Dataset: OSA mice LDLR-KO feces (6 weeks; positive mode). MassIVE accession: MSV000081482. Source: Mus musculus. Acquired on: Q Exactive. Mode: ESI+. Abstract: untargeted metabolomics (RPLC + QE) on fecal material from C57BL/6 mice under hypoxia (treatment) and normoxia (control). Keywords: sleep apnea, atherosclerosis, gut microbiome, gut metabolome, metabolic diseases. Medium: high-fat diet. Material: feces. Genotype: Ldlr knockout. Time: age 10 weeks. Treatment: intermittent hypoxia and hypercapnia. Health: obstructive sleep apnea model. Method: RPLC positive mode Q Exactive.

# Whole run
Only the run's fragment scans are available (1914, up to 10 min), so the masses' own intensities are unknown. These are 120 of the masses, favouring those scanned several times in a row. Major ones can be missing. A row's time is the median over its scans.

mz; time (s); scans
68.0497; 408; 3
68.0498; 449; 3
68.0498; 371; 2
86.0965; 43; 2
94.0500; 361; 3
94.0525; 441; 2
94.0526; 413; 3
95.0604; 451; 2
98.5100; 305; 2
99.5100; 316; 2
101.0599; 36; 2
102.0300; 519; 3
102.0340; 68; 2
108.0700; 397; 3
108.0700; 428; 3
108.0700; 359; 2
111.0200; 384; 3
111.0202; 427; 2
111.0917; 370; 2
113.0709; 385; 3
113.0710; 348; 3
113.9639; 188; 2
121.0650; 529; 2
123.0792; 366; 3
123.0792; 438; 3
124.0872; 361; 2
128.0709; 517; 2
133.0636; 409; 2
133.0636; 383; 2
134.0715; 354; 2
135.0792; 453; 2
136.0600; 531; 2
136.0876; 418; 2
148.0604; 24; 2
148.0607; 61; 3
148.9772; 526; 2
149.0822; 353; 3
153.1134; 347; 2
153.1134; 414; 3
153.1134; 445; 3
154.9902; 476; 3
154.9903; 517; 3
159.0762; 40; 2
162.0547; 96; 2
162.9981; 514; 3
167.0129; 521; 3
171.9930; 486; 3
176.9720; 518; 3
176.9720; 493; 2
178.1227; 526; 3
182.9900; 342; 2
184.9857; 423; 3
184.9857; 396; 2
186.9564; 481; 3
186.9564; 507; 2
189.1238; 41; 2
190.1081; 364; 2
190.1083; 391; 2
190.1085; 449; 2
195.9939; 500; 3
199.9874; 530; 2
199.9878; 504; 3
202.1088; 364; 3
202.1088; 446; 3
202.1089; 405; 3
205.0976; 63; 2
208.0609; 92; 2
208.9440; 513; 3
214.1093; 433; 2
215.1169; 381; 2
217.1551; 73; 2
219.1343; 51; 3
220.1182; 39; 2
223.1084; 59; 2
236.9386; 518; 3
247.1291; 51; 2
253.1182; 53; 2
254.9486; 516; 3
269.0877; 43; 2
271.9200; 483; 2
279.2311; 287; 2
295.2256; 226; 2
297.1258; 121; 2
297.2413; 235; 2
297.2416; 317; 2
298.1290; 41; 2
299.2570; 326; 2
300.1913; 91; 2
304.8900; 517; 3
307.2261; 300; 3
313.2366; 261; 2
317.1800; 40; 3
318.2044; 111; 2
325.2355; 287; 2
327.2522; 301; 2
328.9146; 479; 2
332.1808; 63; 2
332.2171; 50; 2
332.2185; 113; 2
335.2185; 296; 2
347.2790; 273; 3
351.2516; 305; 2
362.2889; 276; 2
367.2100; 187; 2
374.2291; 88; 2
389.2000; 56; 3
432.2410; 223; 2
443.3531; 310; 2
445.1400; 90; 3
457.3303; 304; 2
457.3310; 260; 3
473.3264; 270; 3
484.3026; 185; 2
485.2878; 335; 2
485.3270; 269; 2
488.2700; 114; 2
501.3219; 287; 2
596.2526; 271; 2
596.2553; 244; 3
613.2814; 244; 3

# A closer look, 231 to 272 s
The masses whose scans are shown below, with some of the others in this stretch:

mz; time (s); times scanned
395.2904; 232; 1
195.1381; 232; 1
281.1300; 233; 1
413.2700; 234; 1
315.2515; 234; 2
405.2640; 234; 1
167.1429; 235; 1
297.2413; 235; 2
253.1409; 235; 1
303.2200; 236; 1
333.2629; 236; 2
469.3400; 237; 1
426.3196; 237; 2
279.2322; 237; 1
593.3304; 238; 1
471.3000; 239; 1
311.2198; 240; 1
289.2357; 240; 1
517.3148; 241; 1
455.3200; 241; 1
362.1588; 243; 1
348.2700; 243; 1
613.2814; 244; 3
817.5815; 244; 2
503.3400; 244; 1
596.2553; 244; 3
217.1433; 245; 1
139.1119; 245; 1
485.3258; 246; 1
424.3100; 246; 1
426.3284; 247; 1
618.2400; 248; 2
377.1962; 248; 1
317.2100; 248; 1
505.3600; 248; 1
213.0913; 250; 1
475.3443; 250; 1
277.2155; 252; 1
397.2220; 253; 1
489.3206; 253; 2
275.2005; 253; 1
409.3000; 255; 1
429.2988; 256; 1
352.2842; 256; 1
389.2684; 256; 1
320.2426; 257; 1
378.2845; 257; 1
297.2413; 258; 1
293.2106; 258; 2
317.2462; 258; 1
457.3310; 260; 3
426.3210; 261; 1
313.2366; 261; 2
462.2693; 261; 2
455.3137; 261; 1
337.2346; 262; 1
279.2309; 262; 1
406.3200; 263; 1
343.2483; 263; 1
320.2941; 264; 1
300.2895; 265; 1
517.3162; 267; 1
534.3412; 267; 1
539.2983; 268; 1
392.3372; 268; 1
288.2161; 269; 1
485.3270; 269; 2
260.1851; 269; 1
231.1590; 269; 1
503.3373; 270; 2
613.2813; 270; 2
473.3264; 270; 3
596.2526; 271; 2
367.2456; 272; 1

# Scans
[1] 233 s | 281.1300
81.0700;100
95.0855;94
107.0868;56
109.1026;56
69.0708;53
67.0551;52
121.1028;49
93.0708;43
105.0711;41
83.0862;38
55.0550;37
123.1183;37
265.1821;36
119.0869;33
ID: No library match. No formula scored well. By mass alone: 119.0869 C9H11+, 107.0868 C8H11+, 105.0711 C8H9+, 95.0855 C7H11+, 93.0708 C7H9+, 83.0862 C6H11+, 81.0700 C6H9+, 69.0708 C5H9+, 67.0551 C5H7+, 55.0550 C4H7+.

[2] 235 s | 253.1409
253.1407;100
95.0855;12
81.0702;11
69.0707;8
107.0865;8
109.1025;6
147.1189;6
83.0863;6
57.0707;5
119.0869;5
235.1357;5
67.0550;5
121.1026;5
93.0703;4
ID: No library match. No formula scored well. By mass alone: 109.1025 C8H13+, 95.0855 C7H11+, 83.0863 C6H11+, 81.0702 C6H9+, 69.0707 C5H9+, 67.0550 C5H7+, 57.0707 C4H9+.

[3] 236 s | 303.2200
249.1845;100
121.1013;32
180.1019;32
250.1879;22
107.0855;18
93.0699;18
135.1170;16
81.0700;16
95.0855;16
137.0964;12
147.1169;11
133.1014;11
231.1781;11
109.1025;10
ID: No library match. No formula scored well. By mass alone: 109.1025 C8H13+, 95.0855 C7H11+, 93.0699 C7H9+, 81.0700 C6H9+.

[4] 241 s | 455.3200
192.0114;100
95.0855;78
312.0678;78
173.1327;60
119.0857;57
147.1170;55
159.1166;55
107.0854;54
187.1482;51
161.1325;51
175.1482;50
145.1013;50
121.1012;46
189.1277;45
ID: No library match. No formula scored well. By mass alone: 173.1327 C13H17+, 161.1325 C12H17+, 159.1166 C12H15+, 147.1170 C11H15+, 145.1013 C11H13+, 119.0857 C9H11+, 107.0854 C8H11+, 95.0855 C7H11+.

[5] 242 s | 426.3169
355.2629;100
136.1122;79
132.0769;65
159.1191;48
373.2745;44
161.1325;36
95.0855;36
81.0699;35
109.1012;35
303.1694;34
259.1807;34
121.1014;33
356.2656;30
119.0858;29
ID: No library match. No formula scored well. By mass alone: 161.1325 C12H17+, 136.1122 C9H14N+, 119.0858 C9H11+, 109.1012 C8H13+, 95.0855 C7H11+, 81.0699 C6H9+.

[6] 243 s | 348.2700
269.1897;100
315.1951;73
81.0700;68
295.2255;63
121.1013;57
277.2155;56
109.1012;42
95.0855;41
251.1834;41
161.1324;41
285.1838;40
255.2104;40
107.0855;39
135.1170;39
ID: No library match. No formula scored well. By mass alone: 161.1324 C12H17+, 135.1170 C10H15+, 109.1012 C8H13+, 107.0855 C8H11+, 95.0855 C7H11+, 81.0700 C6H9+.

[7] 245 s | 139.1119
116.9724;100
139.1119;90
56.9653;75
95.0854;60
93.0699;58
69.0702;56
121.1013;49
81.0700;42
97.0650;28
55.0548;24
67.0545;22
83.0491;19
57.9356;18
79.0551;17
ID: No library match. No formula scored well. Mass differences fit C3H6 to 97.0650, C2H6O to 93.0699, C4H8 to 83.0491. By mass alone: 95.0854 C7H11+, 93.0699 C7H9+, 81.0700 C6H9+, 79.0551 C6H7+, 69.0702 C5H9+, 67.0545 C5H7+, 55.0548 C4H7+.

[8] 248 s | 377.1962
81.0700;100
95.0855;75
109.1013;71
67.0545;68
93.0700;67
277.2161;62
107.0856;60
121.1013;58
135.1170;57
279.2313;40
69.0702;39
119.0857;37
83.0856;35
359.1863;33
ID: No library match. No formula scored well. Mass differences fit H2O to 359.1863. By mass alone: 135.1170 C10H15+, 119.0857 C9H11+, 109.1013 C8H13+, 107.0856 C8H11+, 95.0855 C7H11+, 93.0700 C7H9+, 83.0856 C6H11+, 81.0700 C6H9+, 69.0702 C5H9+, 67.0545 C5H7+.

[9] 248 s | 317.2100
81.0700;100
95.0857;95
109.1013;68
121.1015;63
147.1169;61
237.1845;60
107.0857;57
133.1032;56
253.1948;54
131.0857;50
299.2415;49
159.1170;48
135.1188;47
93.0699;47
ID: Level 3: C20H28O3 | [M+H]+ | 7-ethenyl-1,4a,7-trimethyl-6-oxo-2,3,4,8,8a,9,10,10a-octahydrophenanthrene-1-carboxylic acid or isomer | CC12CCCC(C)(C(=O)O)C1CCC1CC(C)(C=C)C(=O)C=C12.
Peak formulas, by exact mass:
81.0700 C6H9+
93.0699 C7H9+
95.0857 C7H11+
107.0857 C8H11+
109.1013 C8H13+
131.0857 C10H11+
147.1169 C11H15+
159.1170 C12H15+
253.1948 C19H25+ (CH2O2 + H2O lost)

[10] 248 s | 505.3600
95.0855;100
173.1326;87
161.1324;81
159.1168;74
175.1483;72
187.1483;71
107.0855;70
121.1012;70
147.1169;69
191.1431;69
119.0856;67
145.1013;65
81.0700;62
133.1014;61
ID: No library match. No formula scored well. By mass alone: 173.1326 C13H17+, 161.1324 C12H17+, 159.1168 C12H15+, 147.1169 C11H15+, 145.1013 C11H13+, 133.1014 C10H13+, 119.0856 C9H11+, 107.0855 C8H11+, 95.0855 C7H11+, 81.0700 C6H9+.

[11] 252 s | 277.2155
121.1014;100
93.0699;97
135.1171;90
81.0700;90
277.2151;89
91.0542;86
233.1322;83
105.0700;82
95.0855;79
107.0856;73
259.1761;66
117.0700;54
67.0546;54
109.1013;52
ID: Precursor ion composition C18H29O2+; no structure assigned.
Peak formulas, by exact mass:
67.0546 C5H7+
81.0700 C6H9+
91.0542 C7H7+
93.0699 C7H9+
95.0855 C7H11+
105.0700 C8H9+
107.0856 C8H11+
109.1013 C8H13+
117.0700 C9H9+
135.1171 C10H15+
277.2151 C18H29O2+ precursor

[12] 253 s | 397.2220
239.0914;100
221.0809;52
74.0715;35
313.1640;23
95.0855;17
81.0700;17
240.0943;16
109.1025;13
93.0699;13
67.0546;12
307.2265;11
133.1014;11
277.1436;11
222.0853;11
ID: Likely formula C21H32O7 ([M+H]+, ion C21H33O7+). Estimated probability 0.84.
Peak formulas, by exact mass:
67.0546 C5H7+
81.0700 C6H9+
93.0699 C7H9+
95.0855 C7H11+
109.1025 C8H13+
133.1014 C10H13+
221.0809 C12H13O4+
239.0914 C12H15O5+
277.1436 C16H21O4+
307.2265 C19H31O3+ (C2H2O4 lost)
313.1640 C16H25O6+ (C5H8O lost)

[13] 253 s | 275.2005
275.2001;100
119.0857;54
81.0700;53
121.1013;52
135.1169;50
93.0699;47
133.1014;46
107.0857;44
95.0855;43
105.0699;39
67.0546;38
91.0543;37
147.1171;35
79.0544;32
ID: Composition C18H27O2+; not identified further. Estimated probability 1.00.
Peak formulas, by exact mass:
67.0546 C5H7+
79.0544 C6H7+
81.0700 C6H9+
91.0543 C7H7+
93.0699 C7H9+
95.0855 C7H11+
105.0699 C8H9+
107.0857 C8H11+
119.0857 C9H11+
133.1014 C10H13+
135.1169 C10H15+
147.1171 C11H15+
275.2001 C18H27O2+ precursor

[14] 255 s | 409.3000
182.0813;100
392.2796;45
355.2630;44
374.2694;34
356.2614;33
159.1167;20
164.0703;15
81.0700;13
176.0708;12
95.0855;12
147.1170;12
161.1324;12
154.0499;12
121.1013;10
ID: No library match. No formula scored well. By mass alone: 161.1324 C12H17+, 159.1167 C12H15+, 147.1170 C11H15+, 95.0855 C7H11+, 81.0700 C6H9+.

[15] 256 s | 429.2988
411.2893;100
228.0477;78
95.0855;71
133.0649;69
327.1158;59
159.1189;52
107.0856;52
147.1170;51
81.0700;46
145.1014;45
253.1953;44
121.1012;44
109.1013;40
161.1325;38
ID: Composition C27H41O4+; not identified further. Estimated probability 1.00.
Peak formulas, by exact mass:
81.0700 C6H9+
95.0855 C7H11+
107.0856 C8H11+
109.1013 C8H13+
133.0649 C9H9O+
145.1014 C11H13+
147.1170 C11H15+
161.1325 C12H17+
253.1953 C19H25+
411.2893 C27H39O3+ (H2O lost)
Structure candidates for C27H40O4 [M+H]+, most likely first:
CC(=O)OC1CC2C3(C)CCCC(C)(C)C3CCC2(C)C2CC=C(C=O)C(C=O)C12C 0.08
C=C1CCC(O)CC1=CC=C1CCCC2(C)C1CCC2C(C)CC1CC(C)(O)C(=O)O1 0.06
other 0.86

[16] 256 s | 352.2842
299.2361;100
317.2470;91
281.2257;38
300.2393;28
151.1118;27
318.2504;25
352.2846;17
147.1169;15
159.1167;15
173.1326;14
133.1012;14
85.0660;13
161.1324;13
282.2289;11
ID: Likely formula C21H34O3 ([M+NH4]+, ion C21H38NO3+). Estimated probability 0.93. Class: Steroids and steroid derivatives.
Peak formulas, by exact mass:
85.0660 C5H9O+
133.1012 C10H13+
147.1169 C11H15+
151.1118 C10H15O+
159.1167 C12H15+
161.1324 C12H17+
173.1326 C13H17+
281.2257 C21H29+
299.2361 C21H31O+ (2 H2O + NH3 lost)
317.2470 C21H33O2+ (H2O + NH3 lost)
352.2846 C21H38NO3+ precursor
Structure candidates for C21H34O3 [M+NH4]+, most likely first:
5alpha-pregnan-3alpha,11beta-diol-20-one, CC(=O)C1CCC2C3CCC4CC(O)CCC4(C)C3C(O)CC12C 0.14
CC(=O)C1CCC2C3CC(O)C4CC(O)CCC4(C)C3CCC12C 0.10
3alpha,12alpha-Dihydroxy-5beta-pregnan-20-one, CC(=O)C1CCC2C3CCC4CC(O)CCC4(C)C3CC(O)C12C 0.04
CC(=O)C1(O)CCC2C3CCC4CC(O)CCC4(C)C3CCC21C 0.04
other 0.68

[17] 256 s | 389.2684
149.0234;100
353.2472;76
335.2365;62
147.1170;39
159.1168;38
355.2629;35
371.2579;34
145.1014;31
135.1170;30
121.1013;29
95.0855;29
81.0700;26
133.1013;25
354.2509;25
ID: Composition C24H37O4+; not identified further. Estimated probability 1.00.
Peak formulas, by exact mass:
81.0700 C6H9+
95.0855 C7H11+
133.1013 C10H13+
135.1170 C10H15+
145.1014 C11H13+
147.1170 C11H15+
149.0234 C8H5O3+
159.1168 C12H15+
335.2365 C24H31O+ (3 H2O lost)
353.2472 C24H33O2+ (2 H2O lost)
371.2579 C24H35O3+ (H2O lost)

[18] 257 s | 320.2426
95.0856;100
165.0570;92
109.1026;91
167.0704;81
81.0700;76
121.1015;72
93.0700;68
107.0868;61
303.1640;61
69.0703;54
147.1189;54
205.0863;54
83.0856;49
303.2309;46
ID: Best ion formula, uncertain: C16H34NO5+. This spectrum alone may not be enough to confirm it. Estimated probability 0.60.
Peak formulas, by exact mass:
69.0703 C5H9+
81.0700 C6H9+
83.0856 C6H11+
93.0700 C7H9+
95.0856 C7H11+
107.0868 C8H11+
109.1026 C8H13+
167.0704 C9H11O3+

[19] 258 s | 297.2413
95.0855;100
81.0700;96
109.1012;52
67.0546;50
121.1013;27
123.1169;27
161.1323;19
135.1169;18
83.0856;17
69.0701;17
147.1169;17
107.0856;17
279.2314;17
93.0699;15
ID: A weak lead: FA 18:1;O2, C18H34O4, [M+H-H2O]+. Estimated probability 0.55.
Peak formulas, by exact mass:
67.0546 C5H7+
69.0701 C5H9+
81.0700 C6H9+
83.0856 C6H11+
93.0699 C7H9+
95.0855 C7H11+
107.0856 C8H11+
109.1012 C8H13+
123.1169 C9H15+
135.1169 C10H15+
147.1169 C11H15+
161.1323 C12H17+
279.2314 C18H31O2+ (H2O lost)

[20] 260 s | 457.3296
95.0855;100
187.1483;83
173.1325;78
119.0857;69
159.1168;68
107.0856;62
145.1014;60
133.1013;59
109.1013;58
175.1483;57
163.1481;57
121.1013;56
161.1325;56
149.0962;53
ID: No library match. No formula scored well. By mass alone: 173.1325 C13H17+, 163.1481 C12H19+, 161.1325 C12H17+, 159.1168 C12H15+, 145.1014 C11H13+, 133.1013 C10H13+, 119.0857 C9H11+, 109.1013 C8H13+, 107.0856 C8H11+, 95.0855 C7H11+.

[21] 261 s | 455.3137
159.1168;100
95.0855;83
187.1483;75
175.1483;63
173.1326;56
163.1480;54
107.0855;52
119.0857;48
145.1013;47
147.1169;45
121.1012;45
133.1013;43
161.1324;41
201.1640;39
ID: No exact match. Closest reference: Asiatic Acid, CC1CCC2(C(=O)O)CCC3(C)C(=CCC4C5(C)CC(O)C(O)C(C)(CO)C5CCC43C)C2C1C ([M+H-H2O]+ 471.3469), shifted by -16.0313 (-CH4). Ion formula C29H43O4+. The scaffold is a hypothesis.
Peak formulas, by exact mass:
95.0855 C7H11+
107.0855 C8H11+
119.0857 C9H11+
133.1013 C10H13+
145.1013 C11H13+
147.1169 C11H15+
159.1168 C12H15+
161.1324 C12H17+
163.1480 C12H19+
173.1326 C13H17+
175.1483 C13H19+
187.1483 C14H19+
201.1640 C15H21+

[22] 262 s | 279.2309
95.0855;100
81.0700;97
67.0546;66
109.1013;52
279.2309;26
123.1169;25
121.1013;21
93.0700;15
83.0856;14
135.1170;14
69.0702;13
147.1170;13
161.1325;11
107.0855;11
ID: Comes out with scan 19, and together they fit one molecule, C18H34O4, as [M+H-H2O]+ there and [M+H-2H2O]+ here. The ion is then C18H31O2+.
Peak formulas, by exact mass:
67.0546 C5H7+
69.0702 C5H9+
81.0700 C6H9+
83.0856 C6H11+
93.0700 C7H9+
95.0855 C7H11+
107.0855 C8H11+
109.1013 C8H13+
123.1169 C9H15+
135.1170 C10H15+
147.1170 C11H15+
161.1325 C12H17+
279.2309 C18H31O2+ precursor

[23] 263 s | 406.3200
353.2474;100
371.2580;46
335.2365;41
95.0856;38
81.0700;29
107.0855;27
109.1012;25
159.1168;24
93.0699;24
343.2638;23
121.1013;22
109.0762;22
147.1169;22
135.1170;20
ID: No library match. No formula scored well. By mass alone: 159.1168 C12H15+, 147.1169 C11H15+, 135.1170 C10H15+, 109.1012 C8H13+, 109.0762 C6H9N2+, 107.0855 C8H11+, 95.0856 C7H11+, 93.0699 C7H9+, 81.0700 C6H9+.

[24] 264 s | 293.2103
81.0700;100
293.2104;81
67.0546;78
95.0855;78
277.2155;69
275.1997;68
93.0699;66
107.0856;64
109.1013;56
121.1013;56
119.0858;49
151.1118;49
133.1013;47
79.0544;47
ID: Composition C18H29O3+; not identified further. Estimated probability 1.00.
Peak formulas, by exact mass:
67.0546 C5H7+
79.0544 C6H7+
81.0700 C6H9+
93.0699 C7H9+
95.0855 C7H11+
107.0856 C8H11+
109.1013 C8H13+
119.0858 C9H11+
133.1013 C10H13+
151.1118 C10H15O+
275.1997 C18H27O2+ (H2O lost)
293.2104 C18H29O3+ precursor

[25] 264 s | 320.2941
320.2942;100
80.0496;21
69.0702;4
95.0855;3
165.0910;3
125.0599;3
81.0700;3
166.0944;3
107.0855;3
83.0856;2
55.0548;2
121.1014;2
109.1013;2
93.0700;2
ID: Composition C21H38NO+; not identified further. Estimated probability 0.97.
Peak formulas, by exact mass:
55.0548 C4H7+
69.0702 C5H9+
80.0496 C5H6N+
81.0700 C6H9+
83.0856 C6H11+
93.0700 C7H9+
95.0855 C7H11+
107.0855 C8H11+
109.1013 C8H13+
320.2942 C21H38NO+ precursor

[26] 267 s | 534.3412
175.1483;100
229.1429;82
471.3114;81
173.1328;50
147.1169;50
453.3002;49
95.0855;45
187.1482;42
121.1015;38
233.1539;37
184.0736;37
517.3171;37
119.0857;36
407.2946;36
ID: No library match. Tentative formulas, best first: C30H48NO7+ 0.71; C27H52NO7S+ 0.10. Under C30H48NO7+: assigned product ions: 517.3171 C30H45O7+, 471.3114 C29H43O5+, 453.3002 C29H41O4+, 407.2946 C28H39O2+, 233.1539 C15H21O2+, 229.1429 C12H21O4+, 187.1482 C14H19+, 175.1483 C13H19+, 173.1328 C13H17+, 147.1169 C11H15+, 119.0857 C9H11+, 95.0855 C7H11+. Mass differences fit NH3 to 517.3171.

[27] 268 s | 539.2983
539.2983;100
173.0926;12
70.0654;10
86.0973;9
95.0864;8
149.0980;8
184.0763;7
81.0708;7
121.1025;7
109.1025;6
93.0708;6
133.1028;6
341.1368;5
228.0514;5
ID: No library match. No formula scored well. By mass alone: 109.1025 C8H13+, 95.0864 C7H11+, 93.0708 C7H9+, 86.0973 C5H12N+, 81.0708 C6H9+, 70.0654 C4H8N+.

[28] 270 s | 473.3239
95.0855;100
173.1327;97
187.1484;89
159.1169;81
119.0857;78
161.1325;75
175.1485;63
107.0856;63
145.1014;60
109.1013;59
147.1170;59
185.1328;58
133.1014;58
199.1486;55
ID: Likely formula C29H44O5 ([M+H]+, ion C29H45O5+). Estimated probability 0.93.
Peak formulas, by exact mass:
95.0855 C7H11+
107.0856 C8H11+
109.1013 C8H13+
119.0857 C9H11+
133.1014 C10H13+
145.1014 C11H13+
147.1170 C11H15+
159.1169 C12H15+
161.1325 C12H17+
173.1327 C13H17+
175.1485 C13H19+
185.1328 C14H17+
187.1484 C14H19+
199.1486 C15H19+

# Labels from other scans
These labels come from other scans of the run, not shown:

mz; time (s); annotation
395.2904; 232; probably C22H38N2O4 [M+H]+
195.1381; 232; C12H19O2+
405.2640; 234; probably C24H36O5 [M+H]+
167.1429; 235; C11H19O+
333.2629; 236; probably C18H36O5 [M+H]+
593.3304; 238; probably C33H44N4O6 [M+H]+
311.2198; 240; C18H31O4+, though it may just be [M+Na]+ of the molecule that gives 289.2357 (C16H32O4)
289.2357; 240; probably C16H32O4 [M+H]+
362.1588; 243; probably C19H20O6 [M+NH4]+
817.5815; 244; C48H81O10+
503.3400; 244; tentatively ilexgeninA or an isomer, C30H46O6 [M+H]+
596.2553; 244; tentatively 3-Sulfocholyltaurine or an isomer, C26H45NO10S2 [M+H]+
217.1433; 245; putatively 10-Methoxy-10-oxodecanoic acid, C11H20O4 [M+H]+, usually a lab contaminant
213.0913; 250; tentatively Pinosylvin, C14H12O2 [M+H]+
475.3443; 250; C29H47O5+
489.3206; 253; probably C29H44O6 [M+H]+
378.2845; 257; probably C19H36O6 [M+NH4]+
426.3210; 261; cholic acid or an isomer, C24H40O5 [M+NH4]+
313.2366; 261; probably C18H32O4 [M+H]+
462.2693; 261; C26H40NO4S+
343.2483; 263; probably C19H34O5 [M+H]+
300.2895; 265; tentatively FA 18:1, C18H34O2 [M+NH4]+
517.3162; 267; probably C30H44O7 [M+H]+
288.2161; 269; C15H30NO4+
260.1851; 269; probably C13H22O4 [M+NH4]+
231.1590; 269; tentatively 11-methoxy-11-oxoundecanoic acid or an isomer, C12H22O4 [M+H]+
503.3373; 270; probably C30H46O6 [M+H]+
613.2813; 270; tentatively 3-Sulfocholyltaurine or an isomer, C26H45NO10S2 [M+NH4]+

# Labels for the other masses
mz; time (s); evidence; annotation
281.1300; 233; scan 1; unassigned
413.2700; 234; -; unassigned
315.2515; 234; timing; probably [M+H-H2O]+ of the molecule that gives 333.2629 (C18H36O5)
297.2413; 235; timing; probably [M+H-2H2O]+ of the molecule that gives 333.2629 (C18H36O5)
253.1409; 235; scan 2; unassigned
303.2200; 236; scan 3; unassigned
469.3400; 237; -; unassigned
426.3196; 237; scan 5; unassigned
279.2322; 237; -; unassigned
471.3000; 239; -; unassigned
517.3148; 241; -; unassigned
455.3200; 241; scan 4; unassigned
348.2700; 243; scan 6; unassigned
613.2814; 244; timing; probably [M+NH4]+ of the molecule that gives 596.2553 (tentatively 3-Sulfocholyltaurine or an isomer)
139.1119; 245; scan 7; unassigned
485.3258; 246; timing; probably [M+H-H2O]+ of the molecule that gives 503.3400 (tentatively ilexgeninA or an isomer)
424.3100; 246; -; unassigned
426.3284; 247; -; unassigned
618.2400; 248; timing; probably [M+Na]+ of the molecule that gives 596.2553 (tentatively 3-Sulfocholyltaurine or an isomer)
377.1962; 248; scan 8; unassigned
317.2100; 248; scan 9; tentatively 7-ethenyl-1,4a,7-trimethyl-6-oxo-2,3,4,8,8a,9,10,10a-octahydrophenanthrene-1-carboxylic acid or an isomer, C20H28O3 [M+H]+
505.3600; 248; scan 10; unassigned
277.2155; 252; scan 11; C18H29O2+
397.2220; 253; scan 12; probably C21H32O7 [M+H]+
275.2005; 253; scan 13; C18H27O2+
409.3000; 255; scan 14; unassigned
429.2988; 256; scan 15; C27H41O4+
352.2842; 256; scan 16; probably C21H34O3 [M+NH4]+
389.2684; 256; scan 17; C24H37O4+
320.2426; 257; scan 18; tentatively C16H34NO5+
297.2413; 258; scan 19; tentatively FA 18:1;O2, C18H34O4 [M+H-H2O]+
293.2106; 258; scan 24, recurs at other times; C18H29O3+ (perhaps background, or a peak's tail)
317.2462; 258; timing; probably [M+H-H2O]+ of the molecule that gives 352.2842 (C21H34O3)
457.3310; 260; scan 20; unassigned
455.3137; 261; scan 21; C29H43O4+
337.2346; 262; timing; probably [M+Na]+ of the molecule that gives 297.2413 (tentatively FA 18:1;O2)
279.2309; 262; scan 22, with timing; probably [M+H-2H2O]+ of the molecule that gives 297.2413 (tentatively FA 18:1;O2)
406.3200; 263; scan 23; unassigned
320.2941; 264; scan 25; C21H38NO+
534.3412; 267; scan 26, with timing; probably [M+NH4]+ of the molecule that gives 517.3162 (C30H44O7)
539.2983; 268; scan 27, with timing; probably [M+Na]+ of the molecule that gives 517.3162 (C30H44O7)
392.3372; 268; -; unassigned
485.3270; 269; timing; probably [M+H-H2O]+ of the molecule that gives 503.3373 (C30H46O6)
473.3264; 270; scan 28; probably C29H44O5 [M+H]+
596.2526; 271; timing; probably [M+H]+ of the molecule that gives 613.2813 (tentatively 3-Sulfocholyltaurine or an isomer)
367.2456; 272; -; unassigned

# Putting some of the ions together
- At 236 s, 3 masses probably come from one molecule, C18H36O5: 333.2629 [M+H]+, 315.2515 [M+H-H2O]+ and 297.2413 [M+H-2H2O]+.
- At 244 s, 2 masses probably come from one molecule, tentatively ilexgeninA or an isomer (C30H46O6): 503.3400 [M+H]+ and 485.3258 [M+H-H2O]+.
- At 244 s, 3 masses probably come from one molecule, tentatively 3-Sulfocholyltaurine or an isomer (C26H45NO10S2): 596.2553 [M+H]+, 618.2400 [M+Na]+ and 613.2814 [M+NH4]+.
- At 256 s, 2 masses probably come from one molecule, C21H34O3: 352.2842 [M+NH4]+ and 317.2462 [M+H-H2O]+.
- At 258 s, 3 masses probably come from one molecule, tentatively FA 18:1;O2 (C18H34O4): 297.2413 [M+H-H2O]+, 337.2346 [M+Na]+ and 279.2309 [M+H-2H2O]+.
- At 267 s, 3 masses probably come from one molecule, C30H44O7: 517.3162 [M+H]+, 539.2983 [M+Na]+ and 534.3412 [M+NH4]+.
- At 270 s, 2 masses probably come from one molecule, C30H46O6: 503.3373 [M+H]+ and 485.3270 [M+H-H2O]+.
- At 270 s, 2 masses probably come from one molecule, tentatively 3-Sulfocholyltaurine or an isomer (C26H45NO10S2): 613.2813 [M+NH4]+ and 596.2526 [M+H]+.